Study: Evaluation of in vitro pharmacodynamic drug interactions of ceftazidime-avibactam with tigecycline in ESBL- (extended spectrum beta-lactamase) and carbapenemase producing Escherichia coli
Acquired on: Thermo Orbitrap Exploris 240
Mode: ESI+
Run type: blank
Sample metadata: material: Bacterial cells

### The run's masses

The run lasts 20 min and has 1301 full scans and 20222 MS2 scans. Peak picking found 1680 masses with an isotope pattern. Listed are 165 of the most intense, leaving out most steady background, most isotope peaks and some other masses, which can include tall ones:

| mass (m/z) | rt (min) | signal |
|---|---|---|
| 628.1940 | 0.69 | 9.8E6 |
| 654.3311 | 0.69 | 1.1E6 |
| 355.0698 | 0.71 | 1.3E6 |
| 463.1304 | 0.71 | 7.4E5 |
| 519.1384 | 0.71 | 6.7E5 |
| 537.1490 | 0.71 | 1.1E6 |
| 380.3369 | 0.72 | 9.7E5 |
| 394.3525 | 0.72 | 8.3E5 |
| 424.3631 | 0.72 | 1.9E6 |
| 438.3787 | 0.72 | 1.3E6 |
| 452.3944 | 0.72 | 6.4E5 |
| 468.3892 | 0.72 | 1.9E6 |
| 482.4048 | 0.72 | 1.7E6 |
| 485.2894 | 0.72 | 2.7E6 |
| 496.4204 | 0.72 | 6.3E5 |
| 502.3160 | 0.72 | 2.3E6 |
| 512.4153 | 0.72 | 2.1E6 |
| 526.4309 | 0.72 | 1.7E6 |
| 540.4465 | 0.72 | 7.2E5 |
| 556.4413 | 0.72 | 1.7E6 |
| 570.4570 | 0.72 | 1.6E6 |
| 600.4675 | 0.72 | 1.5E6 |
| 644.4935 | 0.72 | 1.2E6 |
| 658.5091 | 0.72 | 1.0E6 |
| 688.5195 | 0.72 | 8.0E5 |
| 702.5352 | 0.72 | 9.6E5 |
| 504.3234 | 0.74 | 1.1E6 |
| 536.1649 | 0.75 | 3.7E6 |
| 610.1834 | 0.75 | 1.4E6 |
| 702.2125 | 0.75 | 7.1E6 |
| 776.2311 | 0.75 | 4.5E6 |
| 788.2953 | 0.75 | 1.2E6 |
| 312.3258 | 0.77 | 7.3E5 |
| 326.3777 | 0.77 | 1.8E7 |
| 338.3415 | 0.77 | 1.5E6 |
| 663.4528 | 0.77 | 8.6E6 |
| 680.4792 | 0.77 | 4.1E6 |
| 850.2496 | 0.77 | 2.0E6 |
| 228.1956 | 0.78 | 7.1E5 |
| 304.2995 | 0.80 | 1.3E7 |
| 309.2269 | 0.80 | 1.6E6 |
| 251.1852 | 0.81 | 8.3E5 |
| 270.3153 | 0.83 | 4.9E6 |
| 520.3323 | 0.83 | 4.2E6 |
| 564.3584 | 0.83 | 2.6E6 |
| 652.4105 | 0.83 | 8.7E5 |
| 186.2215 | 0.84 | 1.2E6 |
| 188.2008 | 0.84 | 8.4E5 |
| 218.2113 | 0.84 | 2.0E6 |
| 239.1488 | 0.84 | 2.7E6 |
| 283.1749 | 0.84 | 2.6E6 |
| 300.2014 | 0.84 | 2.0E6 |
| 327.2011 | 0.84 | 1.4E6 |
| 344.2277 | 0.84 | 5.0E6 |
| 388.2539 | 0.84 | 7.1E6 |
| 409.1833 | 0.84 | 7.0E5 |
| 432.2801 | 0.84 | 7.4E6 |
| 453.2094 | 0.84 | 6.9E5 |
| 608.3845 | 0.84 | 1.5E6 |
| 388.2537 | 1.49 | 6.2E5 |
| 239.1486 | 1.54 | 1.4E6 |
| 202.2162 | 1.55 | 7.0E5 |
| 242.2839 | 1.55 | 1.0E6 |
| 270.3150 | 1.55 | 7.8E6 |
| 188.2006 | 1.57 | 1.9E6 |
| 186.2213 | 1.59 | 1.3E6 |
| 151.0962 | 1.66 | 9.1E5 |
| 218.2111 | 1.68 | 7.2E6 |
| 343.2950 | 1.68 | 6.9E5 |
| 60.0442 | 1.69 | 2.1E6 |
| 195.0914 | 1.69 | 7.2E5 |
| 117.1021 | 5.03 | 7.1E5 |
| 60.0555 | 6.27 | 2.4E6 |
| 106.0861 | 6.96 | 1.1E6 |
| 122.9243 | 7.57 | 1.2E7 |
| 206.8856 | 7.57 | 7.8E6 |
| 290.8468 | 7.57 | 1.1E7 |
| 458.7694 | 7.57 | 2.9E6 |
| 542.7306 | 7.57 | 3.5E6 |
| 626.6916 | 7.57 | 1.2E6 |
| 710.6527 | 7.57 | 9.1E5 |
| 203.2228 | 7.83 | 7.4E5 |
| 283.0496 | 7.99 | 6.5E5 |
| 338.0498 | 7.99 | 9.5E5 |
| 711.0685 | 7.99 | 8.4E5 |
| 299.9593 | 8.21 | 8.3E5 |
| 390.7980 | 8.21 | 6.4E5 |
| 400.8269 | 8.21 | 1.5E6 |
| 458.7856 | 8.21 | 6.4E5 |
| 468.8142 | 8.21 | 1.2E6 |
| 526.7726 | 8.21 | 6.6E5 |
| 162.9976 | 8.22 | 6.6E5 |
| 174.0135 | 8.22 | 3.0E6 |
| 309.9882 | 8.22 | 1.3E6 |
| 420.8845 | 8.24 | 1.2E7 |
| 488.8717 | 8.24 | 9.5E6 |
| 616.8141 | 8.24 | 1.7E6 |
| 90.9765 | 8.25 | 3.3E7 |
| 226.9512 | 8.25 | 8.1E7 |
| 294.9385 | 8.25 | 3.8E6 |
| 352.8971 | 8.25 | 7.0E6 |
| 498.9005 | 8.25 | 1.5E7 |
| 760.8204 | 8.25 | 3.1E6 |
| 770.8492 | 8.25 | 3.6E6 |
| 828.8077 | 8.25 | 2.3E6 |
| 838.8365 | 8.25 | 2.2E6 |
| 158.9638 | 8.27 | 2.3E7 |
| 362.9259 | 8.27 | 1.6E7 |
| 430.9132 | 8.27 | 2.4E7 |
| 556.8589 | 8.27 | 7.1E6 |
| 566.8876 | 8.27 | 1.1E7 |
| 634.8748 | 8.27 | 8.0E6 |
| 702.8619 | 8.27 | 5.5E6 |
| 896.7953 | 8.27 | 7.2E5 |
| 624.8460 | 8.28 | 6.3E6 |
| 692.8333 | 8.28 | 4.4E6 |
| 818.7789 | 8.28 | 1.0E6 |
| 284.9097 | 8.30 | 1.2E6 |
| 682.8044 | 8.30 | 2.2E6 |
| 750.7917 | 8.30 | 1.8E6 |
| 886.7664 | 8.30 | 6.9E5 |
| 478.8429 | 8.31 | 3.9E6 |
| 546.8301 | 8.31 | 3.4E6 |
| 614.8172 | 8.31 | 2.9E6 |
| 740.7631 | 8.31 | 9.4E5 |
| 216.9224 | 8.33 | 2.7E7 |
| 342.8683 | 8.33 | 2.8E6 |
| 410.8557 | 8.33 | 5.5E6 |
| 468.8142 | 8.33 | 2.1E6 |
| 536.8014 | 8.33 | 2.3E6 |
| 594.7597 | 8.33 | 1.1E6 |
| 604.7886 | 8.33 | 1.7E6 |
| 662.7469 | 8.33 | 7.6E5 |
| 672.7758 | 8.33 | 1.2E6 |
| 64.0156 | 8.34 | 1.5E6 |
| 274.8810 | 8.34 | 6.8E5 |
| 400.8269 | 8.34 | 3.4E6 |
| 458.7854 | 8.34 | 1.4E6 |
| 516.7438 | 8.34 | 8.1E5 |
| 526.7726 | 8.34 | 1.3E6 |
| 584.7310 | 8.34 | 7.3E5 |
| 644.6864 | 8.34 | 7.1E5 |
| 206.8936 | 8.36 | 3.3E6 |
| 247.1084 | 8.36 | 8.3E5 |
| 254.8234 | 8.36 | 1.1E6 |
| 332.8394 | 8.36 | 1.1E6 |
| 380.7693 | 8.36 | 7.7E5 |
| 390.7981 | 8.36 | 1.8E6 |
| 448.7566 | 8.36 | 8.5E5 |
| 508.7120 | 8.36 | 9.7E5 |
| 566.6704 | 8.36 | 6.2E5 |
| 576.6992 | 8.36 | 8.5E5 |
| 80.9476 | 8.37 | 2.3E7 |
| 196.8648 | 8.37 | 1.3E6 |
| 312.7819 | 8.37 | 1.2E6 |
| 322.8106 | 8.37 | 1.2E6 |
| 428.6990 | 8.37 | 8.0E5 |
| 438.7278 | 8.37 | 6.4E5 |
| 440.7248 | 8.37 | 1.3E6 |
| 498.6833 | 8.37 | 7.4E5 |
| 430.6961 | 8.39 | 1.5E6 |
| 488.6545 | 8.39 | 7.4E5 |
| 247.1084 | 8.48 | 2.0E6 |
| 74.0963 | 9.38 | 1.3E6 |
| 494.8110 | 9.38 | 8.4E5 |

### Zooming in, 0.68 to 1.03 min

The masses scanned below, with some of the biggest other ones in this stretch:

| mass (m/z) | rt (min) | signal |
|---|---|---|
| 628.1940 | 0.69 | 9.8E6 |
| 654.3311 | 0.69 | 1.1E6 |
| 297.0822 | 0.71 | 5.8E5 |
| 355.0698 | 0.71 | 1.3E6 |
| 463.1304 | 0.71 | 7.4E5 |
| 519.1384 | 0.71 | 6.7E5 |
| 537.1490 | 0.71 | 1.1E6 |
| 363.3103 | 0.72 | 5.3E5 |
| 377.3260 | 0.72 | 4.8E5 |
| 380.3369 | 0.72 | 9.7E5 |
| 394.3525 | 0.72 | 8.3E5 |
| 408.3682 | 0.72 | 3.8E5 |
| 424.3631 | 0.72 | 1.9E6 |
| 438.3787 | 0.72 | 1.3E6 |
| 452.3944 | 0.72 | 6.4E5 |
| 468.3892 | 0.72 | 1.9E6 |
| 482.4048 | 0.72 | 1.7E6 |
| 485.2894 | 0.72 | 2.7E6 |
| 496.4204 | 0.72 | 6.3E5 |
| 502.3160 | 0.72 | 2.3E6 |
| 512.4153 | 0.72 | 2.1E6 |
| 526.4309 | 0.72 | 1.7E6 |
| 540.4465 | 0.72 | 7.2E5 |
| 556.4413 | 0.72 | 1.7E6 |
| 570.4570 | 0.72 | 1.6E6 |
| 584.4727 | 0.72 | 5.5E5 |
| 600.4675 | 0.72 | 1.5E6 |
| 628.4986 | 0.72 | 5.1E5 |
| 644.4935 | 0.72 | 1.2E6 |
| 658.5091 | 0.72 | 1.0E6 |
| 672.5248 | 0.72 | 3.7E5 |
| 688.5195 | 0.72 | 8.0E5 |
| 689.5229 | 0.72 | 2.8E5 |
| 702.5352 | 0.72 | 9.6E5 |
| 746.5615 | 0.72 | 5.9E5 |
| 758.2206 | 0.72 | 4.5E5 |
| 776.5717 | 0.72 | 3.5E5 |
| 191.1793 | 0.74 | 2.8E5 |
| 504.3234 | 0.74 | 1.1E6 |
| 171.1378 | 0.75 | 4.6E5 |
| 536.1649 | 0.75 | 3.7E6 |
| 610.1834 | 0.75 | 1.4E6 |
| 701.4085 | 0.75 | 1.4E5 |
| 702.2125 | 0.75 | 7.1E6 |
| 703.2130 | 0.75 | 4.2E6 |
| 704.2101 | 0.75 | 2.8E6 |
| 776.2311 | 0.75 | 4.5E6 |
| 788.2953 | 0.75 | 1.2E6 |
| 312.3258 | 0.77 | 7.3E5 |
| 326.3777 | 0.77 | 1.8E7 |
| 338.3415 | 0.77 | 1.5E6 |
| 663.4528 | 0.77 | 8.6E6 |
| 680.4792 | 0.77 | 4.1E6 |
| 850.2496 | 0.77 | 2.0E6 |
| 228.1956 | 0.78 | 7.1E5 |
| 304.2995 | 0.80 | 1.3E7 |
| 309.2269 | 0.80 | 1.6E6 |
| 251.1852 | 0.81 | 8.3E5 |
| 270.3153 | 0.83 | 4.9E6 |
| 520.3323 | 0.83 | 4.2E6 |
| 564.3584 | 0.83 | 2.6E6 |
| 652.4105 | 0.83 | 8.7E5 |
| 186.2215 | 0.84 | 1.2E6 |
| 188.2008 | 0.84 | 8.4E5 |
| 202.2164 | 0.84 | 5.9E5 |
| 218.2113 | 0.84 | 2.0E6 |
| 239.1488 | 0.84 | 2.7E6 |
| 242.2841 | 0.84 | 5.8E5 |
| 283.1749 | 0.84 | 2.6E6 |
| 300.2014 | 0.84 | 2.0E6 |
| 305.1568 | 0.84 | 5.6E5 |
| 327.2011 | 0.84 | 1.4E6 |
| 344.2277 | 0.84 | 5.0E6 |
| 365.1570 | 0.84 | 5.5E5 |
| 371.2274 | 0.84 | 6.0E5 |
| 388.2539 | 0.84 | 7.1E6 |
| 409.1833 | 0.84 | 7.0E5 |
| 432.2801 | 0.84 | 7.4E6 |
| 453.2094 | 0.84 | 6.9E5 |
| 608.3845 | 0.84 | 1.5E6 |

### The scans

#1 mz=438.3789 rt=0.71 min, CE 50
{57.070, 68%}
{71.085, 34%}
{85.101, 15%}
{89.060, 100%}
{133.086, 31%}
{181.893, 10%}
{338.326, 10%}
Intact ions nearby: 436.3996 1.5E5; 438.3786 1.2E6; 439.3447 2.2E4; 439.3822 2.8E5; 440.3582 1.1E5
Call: C23H52NO6+; most likely C23H48O6 as [M+NH4]+. No structure assigned. Estimated probability 0.95. Class: Organooxygen compounds.
Peak assignments: 57.070: C4H9+; 71.085: C5H11+; 85.101: C6H13+
Possible structures for C23H48O6 [M+NH4]+ (probability): 2-[2-[2-[2-(2-tridecoxyethoxy)ethoxy]ethoxy]ethoxy]ethanol, CCCCCCCCCCCCCOCCOCCOCCOCCOCCO 28%; not listed 72%

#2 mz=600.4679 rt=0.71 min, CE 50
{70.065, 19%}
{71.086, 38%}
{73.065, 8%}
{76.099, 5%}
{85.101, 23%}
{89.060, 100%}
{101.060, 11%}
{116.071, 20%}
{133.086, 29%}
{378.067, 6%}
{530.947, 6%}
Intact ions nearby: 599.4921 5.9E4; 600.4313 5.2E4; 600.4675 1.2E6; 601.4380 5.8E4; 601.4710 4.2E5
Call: Likely Polidocanol, CCCCCCCCCCCCOCCOCCOCCOCCOCCOCCOCCOCCOCCO or a close isomer (C30H62O10, [M+NH4]+). Estimated probability 0.74.
Peak assignments: 71.086: C5H11+; 73.065: C4H9O+; 85.101: C6H13+; 89.060: C4H9O2+; 101.060: C5H9O2+; 133.086: C6H13O3+

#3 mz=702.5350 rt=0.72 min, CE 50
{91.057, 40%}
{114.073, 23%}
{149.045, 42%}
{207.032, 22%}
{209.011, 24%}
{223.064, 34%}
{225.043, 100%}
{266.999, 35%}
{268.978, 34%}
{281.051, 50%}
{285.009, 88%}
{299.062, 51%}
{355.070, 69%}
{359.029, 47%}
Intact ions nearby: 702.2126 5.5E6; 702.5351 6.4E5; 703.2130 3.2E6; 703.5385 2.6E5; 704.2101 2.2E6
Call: No annotation. The spectrum may be mixed.

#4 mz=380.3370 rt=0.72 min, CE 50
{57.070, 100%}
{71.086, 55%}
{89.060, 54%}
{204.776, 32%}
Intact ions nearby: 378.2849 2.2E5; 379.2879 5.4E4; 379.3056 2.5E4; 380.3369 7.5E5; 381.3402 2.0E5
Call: Tentatively 3,6,9,12-Tetraoxatetracosan-1-ol, CCCCCCCCCCCCOCCOCCOCCOCCO or a related isomer (C20H42O5, [M+NH4]+). Estimated probability 0.56. Class: Organooxygen compounds. This scan alone may not settle the call.
Peak assignments: 57.070: C4H9+; 71.086: C5H11+

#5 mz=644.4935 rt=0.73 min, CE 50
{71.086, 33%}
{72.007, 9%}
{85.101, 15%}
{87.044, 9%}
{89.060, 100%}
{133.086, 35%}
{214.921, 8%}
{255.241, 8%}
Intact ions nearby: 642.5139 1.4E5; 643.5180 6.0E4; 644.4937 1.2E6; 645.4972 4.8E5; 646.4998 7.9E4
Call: C32H70NO11+; most likely C32H66O11 as [M+NH4]+. No structure assigned. Estimated probability 0.94.
Peak assignments: 71.086: C5H11+; 85.101: C6H13+; 87.044: C4H7O2+; 89.060: C4H9O2+; 133.086: C6H13O3+
Possible structures for C32H66O11 [M+NH4]+ (probability): CCCCCCCCCCCCOCCOCCOCCOCCOCCOCCOCCOCCOCCOCCO 53%; not listed 47%

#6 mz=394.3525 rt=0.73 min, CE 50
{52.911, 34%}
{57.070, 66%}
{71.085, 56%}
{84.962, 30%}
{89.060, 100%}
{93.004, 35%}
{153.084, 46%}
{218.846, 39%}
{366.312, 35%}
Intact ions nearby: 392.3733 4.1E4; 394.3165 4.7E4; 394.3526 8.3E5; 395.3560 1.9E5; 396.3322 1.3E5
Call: C21H48NO5+; most likely C21H44O5 as [M+NH4]+. No structure assigned. This ion alone may not settle the call. Estimated probability 0.85.
Peak assignments: 57.070: C4H9+; 71.085: C5H11+

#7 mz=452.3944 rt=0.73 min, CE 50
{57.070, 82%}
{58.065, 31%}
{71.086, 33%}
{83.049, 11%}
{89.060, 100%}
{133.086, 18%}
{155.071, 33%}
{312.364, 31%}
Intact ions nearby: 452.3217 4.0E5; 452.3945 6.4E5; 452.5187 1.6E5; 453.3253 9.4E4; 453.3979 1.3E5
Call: Ion formula C24H54NO6+; adduct and structure open. Estimated probability 0.96.
Peak assignments: 57.070: C4H9+; 71.086: C5H11+; 83.049: C5H7O+; 155.071: C8H11O3+

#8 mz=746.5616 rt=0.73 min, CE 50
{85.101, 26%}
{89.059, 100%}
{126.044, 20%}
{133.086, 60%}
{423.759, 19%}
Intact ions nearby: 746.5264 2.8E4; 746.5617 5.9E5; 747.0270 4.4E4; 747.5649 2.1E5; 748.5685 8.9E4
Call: C37H80NO13+; most likely C37H76O13 as [M+NH4]+. No structure assigned. Estimated probability 0.72.
Peak assignments: 85.101: C6H13+; 89.059: C4H9O2+; 133.086: C6H13O3+
Possible structures for C37H76O13 [M+NH4]+ (probability): CCCCCCCCCCCCCOCCOCCOCCOCCOCCOCCOCCOCCOCCOCCOCCOCCO 18%; not listed 82%

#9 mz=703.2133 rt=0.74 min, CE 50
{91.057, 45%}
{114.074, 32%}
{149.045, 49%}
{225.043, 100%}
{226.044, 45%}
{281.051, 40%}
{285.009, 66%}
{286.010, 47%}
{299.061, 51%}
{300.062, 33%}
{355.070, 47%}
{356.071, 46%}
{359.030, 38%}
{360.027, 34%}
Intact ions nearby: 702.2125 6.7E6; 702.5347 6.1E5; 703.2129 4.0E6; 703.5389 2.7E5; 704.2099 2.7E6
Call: Unknown.

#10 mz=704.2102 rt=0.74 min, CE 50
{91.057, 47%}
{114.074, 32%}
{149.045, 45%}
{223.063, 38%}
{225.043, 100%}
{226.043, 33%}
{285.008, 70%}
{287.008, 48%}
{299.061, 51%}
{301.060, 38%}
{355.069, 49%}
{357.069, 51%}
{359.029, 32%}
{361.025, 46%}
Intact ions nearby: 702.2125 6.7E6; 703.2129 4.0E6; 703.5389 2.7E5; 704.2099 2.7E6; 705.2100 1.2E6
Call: No annotation.

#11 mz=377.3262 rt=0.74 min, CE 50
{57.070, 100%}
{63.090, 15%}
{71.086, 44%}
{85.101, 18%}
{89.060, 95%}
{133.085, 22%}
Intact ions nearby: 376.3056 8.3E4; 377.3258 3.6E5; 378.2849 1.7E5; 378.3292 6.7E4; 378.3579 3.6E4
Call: Comes out with scan 6, and together they fit one molecule, C21H44O5, as [M+NH4]+ there and [M+H]+ here. Tentatively 2-[2-[2-(2-tridecoxyethoxy)ethoxy]ethoxy]ethanol, CCCCCCCCCCCCCOCCOCCOCCOCCO or a related isomer (C21H44O5, [M+H]+). Estimated probability 0.56. Class: Organooxygen compounds.
Peak assignments: 57.070: C4H9+; 71.086: C5H11+; 85.101: C6H13+

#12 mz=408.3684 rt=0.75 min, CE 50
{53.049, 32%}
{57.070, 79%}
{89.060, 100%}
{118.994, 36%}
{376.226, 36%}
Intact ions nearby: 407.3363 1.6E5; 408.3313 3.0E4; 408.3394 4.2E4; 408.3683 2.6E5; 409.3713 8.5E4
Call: Tentatively 2-[2-[2-(2-tetradecoxyethoxy)ethoxy]ethoxy]ethanol, CCCCCCCCCCCCCCOCCOCCOCCOCCO or a related isomer (C22H46O5, [M+NH4]+). This scan alone may not settle the call. Estimated probability 0.66.
Peak assignments: 57.070: C4H9+

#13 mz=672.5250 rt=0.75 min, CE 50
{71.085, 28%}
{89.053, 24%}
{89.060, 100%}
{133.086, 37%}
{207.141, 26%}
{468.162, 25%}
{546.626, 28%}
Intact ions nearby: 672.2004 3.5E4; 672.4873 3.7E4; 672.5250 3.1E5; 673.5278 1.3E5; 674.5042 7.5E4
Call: Tentative composition C34H74NO11+. Estimated probability 0.69.
Peak assignments: 71.085: C5H11+; 89.060: C4H9O2+; 133.086: C6H13O3+
Possible structures for C34H70O11 [M+NH4]+ (probability): CCCCCCCCCCCCCCOCCOCCOCCOCCOCCOCCOCCOCCOCCOCCO 22%; CCCCCCCOCCOCCOCCOCCOCCOCCOCCOCCOCCOCCOCCCCCCC 3%; not listed 75%

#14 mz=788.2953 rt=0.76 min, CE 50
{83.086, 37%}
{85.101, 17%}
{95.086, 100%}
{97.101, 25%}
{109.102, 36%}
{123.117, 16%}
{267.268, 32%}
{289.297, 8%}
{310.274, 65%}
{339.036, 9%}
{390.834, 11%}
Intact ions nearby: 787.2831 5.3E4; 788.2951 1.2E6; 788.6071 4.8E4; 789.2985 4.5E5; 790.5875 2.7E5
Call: Not annotated.

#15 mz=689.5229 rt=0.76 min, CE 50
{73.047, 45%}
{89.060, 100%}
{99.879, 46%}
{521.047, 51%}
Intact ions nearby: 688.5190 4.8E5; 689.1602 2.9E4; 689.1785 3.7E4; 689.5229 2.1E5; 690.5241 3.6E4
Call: Ion formula C34H74NO12+; adduct and structure open. What was isolated is the M+1 isotope of that ion.

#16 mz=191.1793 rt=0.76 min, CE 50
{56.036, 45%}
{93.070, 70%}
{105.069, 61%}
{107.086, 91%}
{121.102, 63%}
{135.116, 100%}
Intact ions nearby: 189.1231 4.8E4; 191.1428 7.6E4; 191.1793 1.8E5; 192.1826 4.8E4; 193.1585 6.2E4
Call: Ion formula C14H23+; adduct and structure open. Estimated probability 0.99.
Peak assignments: 93.070: C7H9+ (C7H14 lost); 105.069: C8H9+ (C6H14 lost); 107.086: C8H11+ (C6H12 lost); 121.102: C9H13+ (C5H10 lost); 135.116: C10H15+ (C4H8 lost)

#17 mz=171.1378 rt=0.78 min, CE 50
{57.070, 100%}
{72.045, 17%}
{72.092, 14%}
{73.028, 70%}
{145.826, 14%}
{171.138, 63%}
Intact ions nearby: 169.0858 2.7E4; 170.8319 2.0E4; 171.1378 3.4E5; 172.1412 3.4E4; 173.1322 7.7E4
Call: Ion formula C10H19O2+; adduct and structure open. Estimated probability 1.00.
Peak assignments: 57.070: C4H9+; 73.028: C3H5O2+ (C7H14 lost); 171.138: C10H19O2+ (precursor)
Possible structures for C10H18O2 [M+H]+ (probability): heptyl prop-2-enoate, C=CC(=O)OCCCCCCC 15%; not listed 85%

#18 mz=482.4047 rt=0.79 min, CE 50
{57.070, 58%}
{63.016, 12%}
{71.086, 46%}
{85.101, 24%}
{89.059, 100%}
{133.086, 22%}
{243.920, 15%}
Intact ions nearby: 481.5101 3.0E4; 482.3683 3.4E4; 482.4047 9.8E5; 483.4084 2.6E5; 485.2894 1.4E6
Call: C25H56NO7+; most likely C25H52O7 as [M+NH4]+. No structure assigned. Estimated probability 0.96.
Peak assignments: 57.070: C4H9+; 71.086: C5H11+; 85.101: C6H13+
Possible structures for C25H52O7 [M+NH4]+ (probability): CCCCCCCCCCCCCOCCOCCOCCOCCOCCOCCO 48%; not listed 52%

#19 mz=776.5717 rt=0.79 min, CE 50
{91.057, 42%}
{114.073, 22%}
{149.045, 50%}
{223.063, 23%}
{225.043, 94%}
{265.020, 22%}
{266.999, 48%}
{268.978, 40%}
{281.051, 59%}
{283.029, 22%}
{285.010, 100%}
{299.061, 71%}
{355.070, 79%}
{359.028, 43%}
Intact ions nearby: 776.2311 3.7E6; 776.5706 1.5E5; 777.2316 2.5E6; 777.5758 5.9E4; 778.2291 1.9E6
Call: Unassigned. The spectrum may be mixed.

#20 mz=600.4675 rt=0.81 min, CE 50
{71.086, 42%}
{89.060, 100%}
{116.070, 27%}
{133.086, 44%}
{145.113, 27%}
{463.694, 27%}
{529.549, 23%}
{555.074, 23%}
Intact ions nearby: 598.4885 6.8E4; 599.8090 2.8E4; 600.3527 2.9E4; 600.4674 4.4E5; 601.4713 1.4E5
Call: Ion formula C30H66NO10+; adduct and structure open. Estimated probability 1.00.
Peak assignments: 71.086: C5H11+; 89.060: C4H9O2+; 133.086: C6H13O3+

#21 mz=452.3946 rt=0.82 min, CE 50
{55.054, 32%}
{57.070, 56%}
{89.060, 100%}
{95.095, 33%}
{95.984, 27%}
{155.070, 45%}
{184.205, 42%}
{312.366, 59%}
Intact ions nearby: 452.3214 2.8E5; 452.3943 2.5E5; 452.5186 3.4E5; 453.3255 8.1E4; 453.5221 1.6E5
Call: Tentatively CCCCCCCCCCCCCCOCCOCCOCCOCCOCCO or a related isomer (C24H50O6, [M+NH4]+). This scan alone may not settle the call. Estimated probability 0.50. The spectrum may be mixed.
Peak assignments: 55.054: C4H7+; 57.070: C4H9+; 155.070: C8H11O3+

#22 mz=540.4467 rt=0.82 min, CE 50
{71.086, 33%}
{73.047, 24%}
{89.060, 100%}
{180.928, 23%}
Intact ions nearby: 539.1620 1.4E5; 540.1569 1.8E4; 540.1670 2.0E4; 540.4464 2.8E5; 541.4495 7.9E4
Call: C28H62NO8+; most likely C28H58O8 as [M+NH4]+. No structure assigned. This scan alone may not settle the call. Estimated probability 0.74.
Peak assignments: 71.086: C5H11+
Possible structures for C28H58O8 [M+NH4]+ (probability): CCCCCCCCCCCCCCOCCOCCOCCOCCOCCOCCOCCO 33%; not listed 67%

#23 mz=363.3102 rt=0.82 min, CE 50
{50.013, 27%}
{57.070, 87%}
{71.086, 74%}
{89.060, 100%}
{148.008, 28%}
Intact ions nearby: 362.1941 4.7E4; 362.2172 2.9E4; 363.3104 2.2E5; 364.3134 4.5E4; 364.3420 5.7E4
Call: Elutes with scan 4, and the two masses fit one molecule, C20H42O5, as [M+NH4]+ there and [M+H]+ here. So this ion is probably C20H43O5+.
Peak assignments: 57.070: C4H9+; 71.086: C5H11+
Possible structures for C20H42O5 [M+H]+ (probability): 3,6,9,12-Tetraoxatetracosan-1-ol, CCCCCCCCCCCCOCCOCCOCCOCCO 13%; not listed 87%

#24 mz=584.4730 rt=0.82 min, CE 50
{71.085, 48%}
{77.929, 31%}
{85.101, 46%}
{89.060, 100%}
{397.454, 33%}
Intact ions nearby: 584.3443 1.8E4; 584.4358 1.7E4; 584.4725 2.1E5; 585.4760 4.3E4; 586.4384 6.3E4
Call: Tentatively CCCCCCCCCCCCCCOCCOCCOCCOCCOCCOCCOCCOCCO or a related isomer (C30H62O9, [M+NH4]+). This scan alone may not settle the call. Estimated probability 0.66.
Peak assignments: 71.085: C5H11+; 85.101: C6H13+; 89.060: C4H9O2+

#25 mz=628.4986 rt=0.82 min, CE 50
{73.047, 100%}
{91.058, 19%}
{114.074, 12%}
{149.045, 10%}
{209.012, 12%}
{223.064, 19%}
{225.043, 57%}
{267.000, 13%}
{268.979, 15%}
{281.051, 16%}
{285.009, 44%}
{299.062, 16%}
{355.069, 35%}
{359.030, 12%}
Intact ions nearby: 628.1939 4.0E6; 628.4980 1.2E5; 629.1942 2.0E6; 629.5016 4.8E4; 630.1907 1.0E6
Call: Not annotated. The spectrum may be mixed.

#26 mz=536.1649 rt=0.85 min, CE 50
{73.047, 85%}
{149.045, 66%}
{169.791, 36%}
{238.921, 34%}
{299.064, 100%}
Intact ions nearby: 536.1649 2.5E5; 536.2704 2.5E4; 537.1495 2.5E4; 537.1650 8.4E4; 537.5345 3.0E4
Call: Reads as siloxane background ion. This scan alone may not settle the call. Estimated probability 0.93.

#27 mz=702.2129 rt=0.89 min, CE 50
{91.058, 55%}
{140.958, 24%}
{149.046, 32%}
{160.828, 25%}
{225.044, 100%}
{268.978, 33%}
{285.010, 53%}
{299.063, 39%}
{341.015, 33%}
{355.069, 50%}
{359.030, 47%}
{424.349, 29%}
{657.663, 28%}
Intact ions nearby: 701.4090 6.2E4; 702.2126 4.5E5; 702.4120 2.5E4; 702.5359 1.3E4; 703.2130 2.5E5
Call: Reads as siloxane background ion. Estimated probability 0.95.

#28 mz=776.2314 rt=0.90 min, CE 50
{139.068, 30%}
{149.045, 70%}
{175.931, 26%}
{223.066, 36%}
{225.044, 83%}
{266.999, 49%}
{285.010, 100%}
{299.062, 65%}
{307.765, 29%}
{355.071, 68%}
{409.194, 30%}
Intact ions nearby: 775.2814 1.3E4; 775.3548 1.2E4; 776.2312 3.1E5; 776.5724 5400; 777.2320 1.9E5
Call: Reads as siloxane background ion. This scan alone may not settle the call. Estimated probability 0.93.

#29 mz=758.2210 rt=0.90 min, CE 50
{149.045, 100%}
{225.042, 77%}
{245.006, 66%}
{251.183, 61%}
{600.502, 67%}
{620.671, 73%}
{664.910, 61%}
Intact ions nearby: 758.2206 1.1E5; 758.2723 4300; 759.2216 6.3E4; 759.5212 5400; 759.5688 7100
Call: Reads as siloxane background ion. This scan alone may not settle the call. Estimated probability 0.93.

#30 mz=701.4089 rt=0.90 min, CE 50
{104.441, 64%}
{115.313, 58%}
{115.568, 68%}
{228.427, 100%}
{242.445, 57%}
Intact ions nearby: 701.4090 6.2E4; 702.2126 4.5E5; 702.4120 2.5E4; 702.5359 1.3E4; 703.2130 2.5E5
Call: Ion formula C42H63KO4P+; adduct and structure open. This ion alone may not settle the call. Some main peaks are unassigned, so the spectrum may be mixed.

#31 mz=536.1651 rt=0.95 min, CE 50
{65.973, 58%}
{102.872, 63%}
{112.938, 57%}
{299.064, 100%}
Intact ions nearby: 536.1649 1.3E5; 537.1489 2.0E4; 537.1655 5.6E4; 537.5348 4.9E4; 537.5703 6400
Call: Reads as siloxane background ion. This scan alone may not settle the call. Estimated probability 0.93.

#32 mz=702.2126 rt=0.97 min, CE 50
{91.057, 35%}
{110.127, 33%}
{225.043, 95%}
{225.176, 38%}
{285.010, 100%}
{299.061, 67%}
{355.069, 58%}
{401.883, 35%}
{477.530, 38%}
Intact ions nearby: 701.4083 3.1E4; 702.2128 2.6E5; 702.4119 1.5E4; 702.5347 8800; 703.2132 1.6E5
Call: Reads as siloxane background ion. This scan alone may not settle the call. Estimated probability 0.93.

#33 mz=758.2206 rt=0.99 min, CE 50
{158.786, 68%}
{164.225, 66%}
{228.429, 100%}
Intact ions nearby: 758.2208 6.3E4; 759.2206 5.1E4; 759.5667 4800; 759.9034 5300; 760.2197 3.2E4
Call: Reads as siloxane background ion. This scan alone may not settle the call. Estimated probability 0.93.

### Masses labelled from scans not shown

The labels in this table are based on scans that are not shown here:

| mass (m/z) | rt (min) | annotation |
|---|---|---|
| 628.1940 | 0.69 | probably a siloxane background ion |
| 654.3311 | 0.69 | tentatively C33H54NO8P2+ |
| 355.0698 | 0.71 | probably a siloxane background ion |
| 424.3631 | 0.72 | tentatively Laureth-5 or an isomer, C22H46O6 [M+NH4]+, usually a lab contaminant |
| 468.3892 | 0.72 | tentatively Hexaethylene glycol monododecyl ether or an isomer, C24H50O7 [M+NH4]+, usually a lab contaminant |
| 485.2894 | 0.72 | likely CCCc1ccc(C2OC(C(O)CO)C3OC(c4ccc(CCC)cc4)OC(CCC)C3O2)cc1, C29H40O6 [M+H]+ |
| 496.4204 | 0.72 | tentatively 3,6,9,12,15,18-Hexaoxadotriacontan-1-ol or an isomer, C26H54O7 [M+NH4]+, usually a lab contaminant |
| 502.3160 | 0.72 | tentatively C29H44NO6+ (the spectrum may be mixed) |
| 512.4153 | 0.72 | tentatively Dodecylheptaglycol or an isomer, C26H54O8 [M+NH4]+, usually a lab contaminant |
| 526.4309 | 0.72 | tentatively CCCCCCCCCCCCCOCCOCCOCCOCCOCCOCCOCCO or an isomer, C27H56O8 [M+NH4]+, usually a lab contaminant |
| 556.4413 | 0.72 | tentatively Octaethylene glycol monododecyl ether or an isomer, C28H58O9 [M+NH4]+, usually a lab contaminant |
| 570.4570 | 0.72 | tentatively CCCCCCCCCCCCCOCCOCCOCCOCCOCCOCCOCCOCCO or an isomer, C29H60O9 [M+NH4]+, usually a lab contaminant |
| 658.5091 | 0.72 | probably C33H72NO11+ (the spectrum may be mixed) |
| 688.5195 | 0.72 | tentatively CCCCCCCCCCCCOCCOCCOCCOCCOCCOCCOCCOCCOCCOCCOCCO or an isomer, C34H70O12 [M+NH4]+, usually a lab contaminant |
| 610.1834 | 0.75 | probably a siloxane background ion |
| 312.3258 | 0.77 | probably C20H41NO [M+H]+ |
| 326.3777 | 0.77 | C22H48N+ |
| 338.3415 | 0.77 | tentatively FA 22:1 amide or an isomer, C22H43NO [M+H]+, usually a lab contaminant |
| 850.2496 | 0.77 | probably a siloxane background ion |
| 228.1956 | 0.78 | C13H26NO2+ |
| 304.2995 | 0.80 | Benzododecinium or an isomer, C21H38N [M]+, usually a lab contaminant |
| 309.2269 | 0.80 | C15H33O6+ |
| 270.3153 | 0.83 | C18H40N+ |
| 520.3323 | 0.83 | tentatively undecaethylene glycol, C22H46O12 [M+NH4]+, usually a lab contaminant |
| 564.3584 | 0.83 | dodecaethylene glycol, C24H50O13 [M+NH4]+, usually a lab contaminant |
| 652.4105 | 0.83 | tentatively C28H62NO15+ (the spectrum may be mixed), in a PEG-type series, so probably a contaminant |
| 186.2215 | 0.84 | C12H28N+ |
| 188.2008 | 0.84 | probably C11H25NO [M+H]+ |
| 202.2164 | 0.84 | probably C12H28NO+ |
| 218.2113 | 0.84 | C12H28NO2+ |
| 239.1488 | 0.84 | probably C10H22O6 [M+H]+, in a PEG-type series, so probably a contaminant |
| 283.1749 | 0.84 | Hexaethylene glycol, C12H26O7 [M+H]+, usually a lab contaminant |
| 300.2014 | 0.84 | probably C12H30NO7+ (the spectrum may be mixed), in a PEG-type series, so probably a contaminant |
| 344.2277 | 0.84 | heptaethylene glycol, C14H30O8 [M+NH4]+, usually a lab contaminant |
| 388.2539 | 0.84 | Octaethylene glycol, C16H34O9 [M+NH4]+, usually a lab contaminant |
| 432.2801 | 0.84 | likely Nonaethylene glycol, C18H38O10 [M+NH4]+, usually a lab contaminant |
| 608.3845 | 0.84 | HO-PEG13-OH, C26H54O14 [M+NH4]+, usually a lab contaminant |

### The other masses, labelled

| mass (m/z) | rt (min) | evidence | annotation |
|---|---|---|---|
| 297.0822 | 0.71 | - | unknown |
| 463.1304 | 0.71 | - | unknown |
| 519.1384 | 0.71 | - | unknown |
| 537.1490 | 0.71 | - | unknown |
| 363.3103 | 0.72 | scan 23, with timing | probably [M+H]+ of the molecule that gives 380.3369 (tentatively 3,6,9,12-Tetraoxatetracosan-1-ol or an isomer), usually a lab contaminant |
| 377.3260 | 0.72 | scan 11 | tentatively 2-[2-[2-(2-tridecoxyethoxy)ethoxy]ethoxy]ethanol or an isomer, C21H44O5 [M+H]+, usually a lab contaminant |
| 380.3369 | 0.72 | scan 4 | tentatively 3,6,9,12-Tetraoxatetracosan-1-ol or an isomer, C20H42O5 [M+NH4]+, usually a lab contaminant |
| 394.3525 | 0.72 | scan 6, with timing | probably [M+NH4]+ of the molecule that gives 377.3260 (C21H44O5), usually a lab contaminant |
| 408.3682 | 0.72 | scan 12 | tentatively 2-[2-[2-(2-tetradecoxyethoxy)ethoxy]ethoxy]ethanol or an isomer, C22H46O5 [M+NH4]+, usually a lab contaminant |
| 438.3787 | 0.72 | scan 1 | probably C23H48O6 [M+NH4]+, in a PEG-type series, so probably a contaminant |
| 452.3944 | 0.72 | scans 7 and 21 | tentatively CCCCCCCCCCCCCCOCCOCCOCCOCCOCCO or an isomer, C24H50O6 [M+NH4]+ (the spectrum may be mixed), usually a lab contaminant |
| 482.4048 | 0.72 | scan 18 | probably C25H52O7 [M+NH4]+, in a PEG-type series, so probably a contaminant |
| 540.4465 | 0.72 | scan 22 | probably C28H58O8 [M+NH4]+, in a PEG-type series, so probably a contaminant |
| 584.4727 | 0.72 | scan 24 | tentatively CCCCCCCCCCCCCCOCCOCCOCCOCCOCCOCCOCCOCCO or an isomer, C30H62O9 [M+NH4]+, usually a lab contaminant |
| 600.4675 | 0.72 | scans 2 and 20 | likely Polidocanol or an isomer, C30H62O10 [M+NH4]+, usually a lab contaminant |
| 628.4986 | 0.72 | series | probably a PEG-type polymer or detergent, one of a series with steps of C2H4O |
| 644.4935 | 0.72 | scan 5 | probably C32H66O11 [M+NH4]+, in a PEG-type series, so probably a contaminant |
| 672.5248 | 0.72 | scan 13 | tentatively C34H74NO11+, in a PEG-type series, so probably a contaminant |
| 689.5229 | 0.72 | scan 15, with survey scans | probably an isotope peak of 688.5195 |
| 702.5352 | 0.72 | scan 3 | unknown |
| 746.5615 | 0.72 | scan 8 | probably C37H76O13 [M+NH4]+ |
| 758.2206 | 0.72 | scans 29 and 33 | probably a siloxane background ion |
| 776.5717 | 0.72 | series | probably a PEG-type polymer or detergent, one of a series with steps of C2H4O |
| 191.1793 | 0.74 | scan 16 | C14H23+ |
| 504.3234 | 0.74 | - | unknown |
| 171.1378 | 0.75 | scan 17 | C10H19O2+ |
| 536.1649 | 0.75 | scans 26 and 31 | probably a siloxane background ion |
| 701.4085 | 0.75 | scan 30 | probably C42H63KO4P+ (the spectrum may be mixed), which with 663.4528 and 680.4792 fits [M+K]+ of C42H63O4P |
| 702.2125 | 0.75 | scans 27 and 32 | probably a siloxane background ion |
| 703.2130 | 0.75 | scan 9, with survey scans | probably an isotope peak of 702.2125 |
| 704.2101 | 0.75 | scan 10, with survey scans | probably an isotope peak of 702.2125 |
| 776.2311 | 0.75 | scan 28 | probably a siloxane background ion |
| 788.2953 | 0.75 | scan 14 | unknown |
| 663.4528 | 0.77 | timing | probably [M+H]+ of the molecule that gives 701.4085 (C42H63O4P) |
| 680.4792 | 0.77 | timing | probably [M+NH4]+ of the molecule that gives 701.4085 (C42H63O4P) |
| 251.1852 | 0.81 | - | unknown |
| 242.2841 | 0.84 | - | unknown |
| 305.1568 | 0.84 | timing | probably [M+Na]+ of the molecule that gives 283.1749 (Hexaethylene glycol), usually a lab contaminant |
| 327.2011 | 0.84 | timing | probably [M+H]+ of the molecule that gives 344.2277 (heptaethylene glycol), usually a lab contaminant |
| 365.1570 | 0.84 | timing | probably [M+K]+ of the molecule that gives 344.2277 (heptaethylene glycol), usually a lab contaminant |
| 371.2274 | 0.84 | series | probably a PEG-type polymer or detergent, one of a series with steps of C2H4O |
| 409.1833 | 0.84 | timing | probably [M+K]+ of the molecule that gives 388.2539 (Octaethylene glycol), usually a lab contaminant |
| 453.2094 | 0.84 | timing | probably [M+K]+ of the molecule that gives 432.2801 (likely Nonaethylene glycol), usually a lab contaminant |

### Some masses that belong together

- At 0.72 min, 2 masses probably come from one molecule, tentatively 3,6,9,12-Tetraoxatetracosan-1-ol or an isomer (C20H42O5), usually a lab contaminant: 380.3369 [M+NH4]+ and 363.3103 [M+H]+.
- At 0.72 min, 2 masses probably come from one molecule, tentatively 2-[2-[2-(2-tridecoxyethoxy)ethoxy]ethoxy]ethanol or an isomer (C21H44O5), usually a lab contaminant: 377.3260 [M+H]+ and 394.3525 [M+NH4]+.
- At 0.75 min, 3 masses probably come from one molecule, C42H63O4P: 701.4085 [M+K]+, 663.4528 [M+H]+ and 680.4792 [M+NH4]+.
- At 0.84 min, 2 masses probably come from one molecule, likely Nonaethylene glycol (C18H38O10), usually a lab contaminant: 432.2801 [M+NH4]+ and 453.2094 [M+K]+.
- At 0.84 min, 2 masses probably come from one molecule, Octaethylene glycol (C16H34O9), usually a lab contaminant: 388.2539 [M+NH4]+ and 409.1833 [M+K]+.
- At 0.84 min, 3 masses probably come from one molecule, heptaethylene glycol (C14H30O8), usually a lab contaminant: 344.2277 [M+NH4]+, 327.2011 [M+H]+ and 365.1570 [M+K]+.
- At 0.84 min, 2 masses probably come from one molecule, Hexaethylene glycol (C12H26O7), usually a lab contaminant: 283.1749 [M+H]+ and 305.1568 [M+Na]+.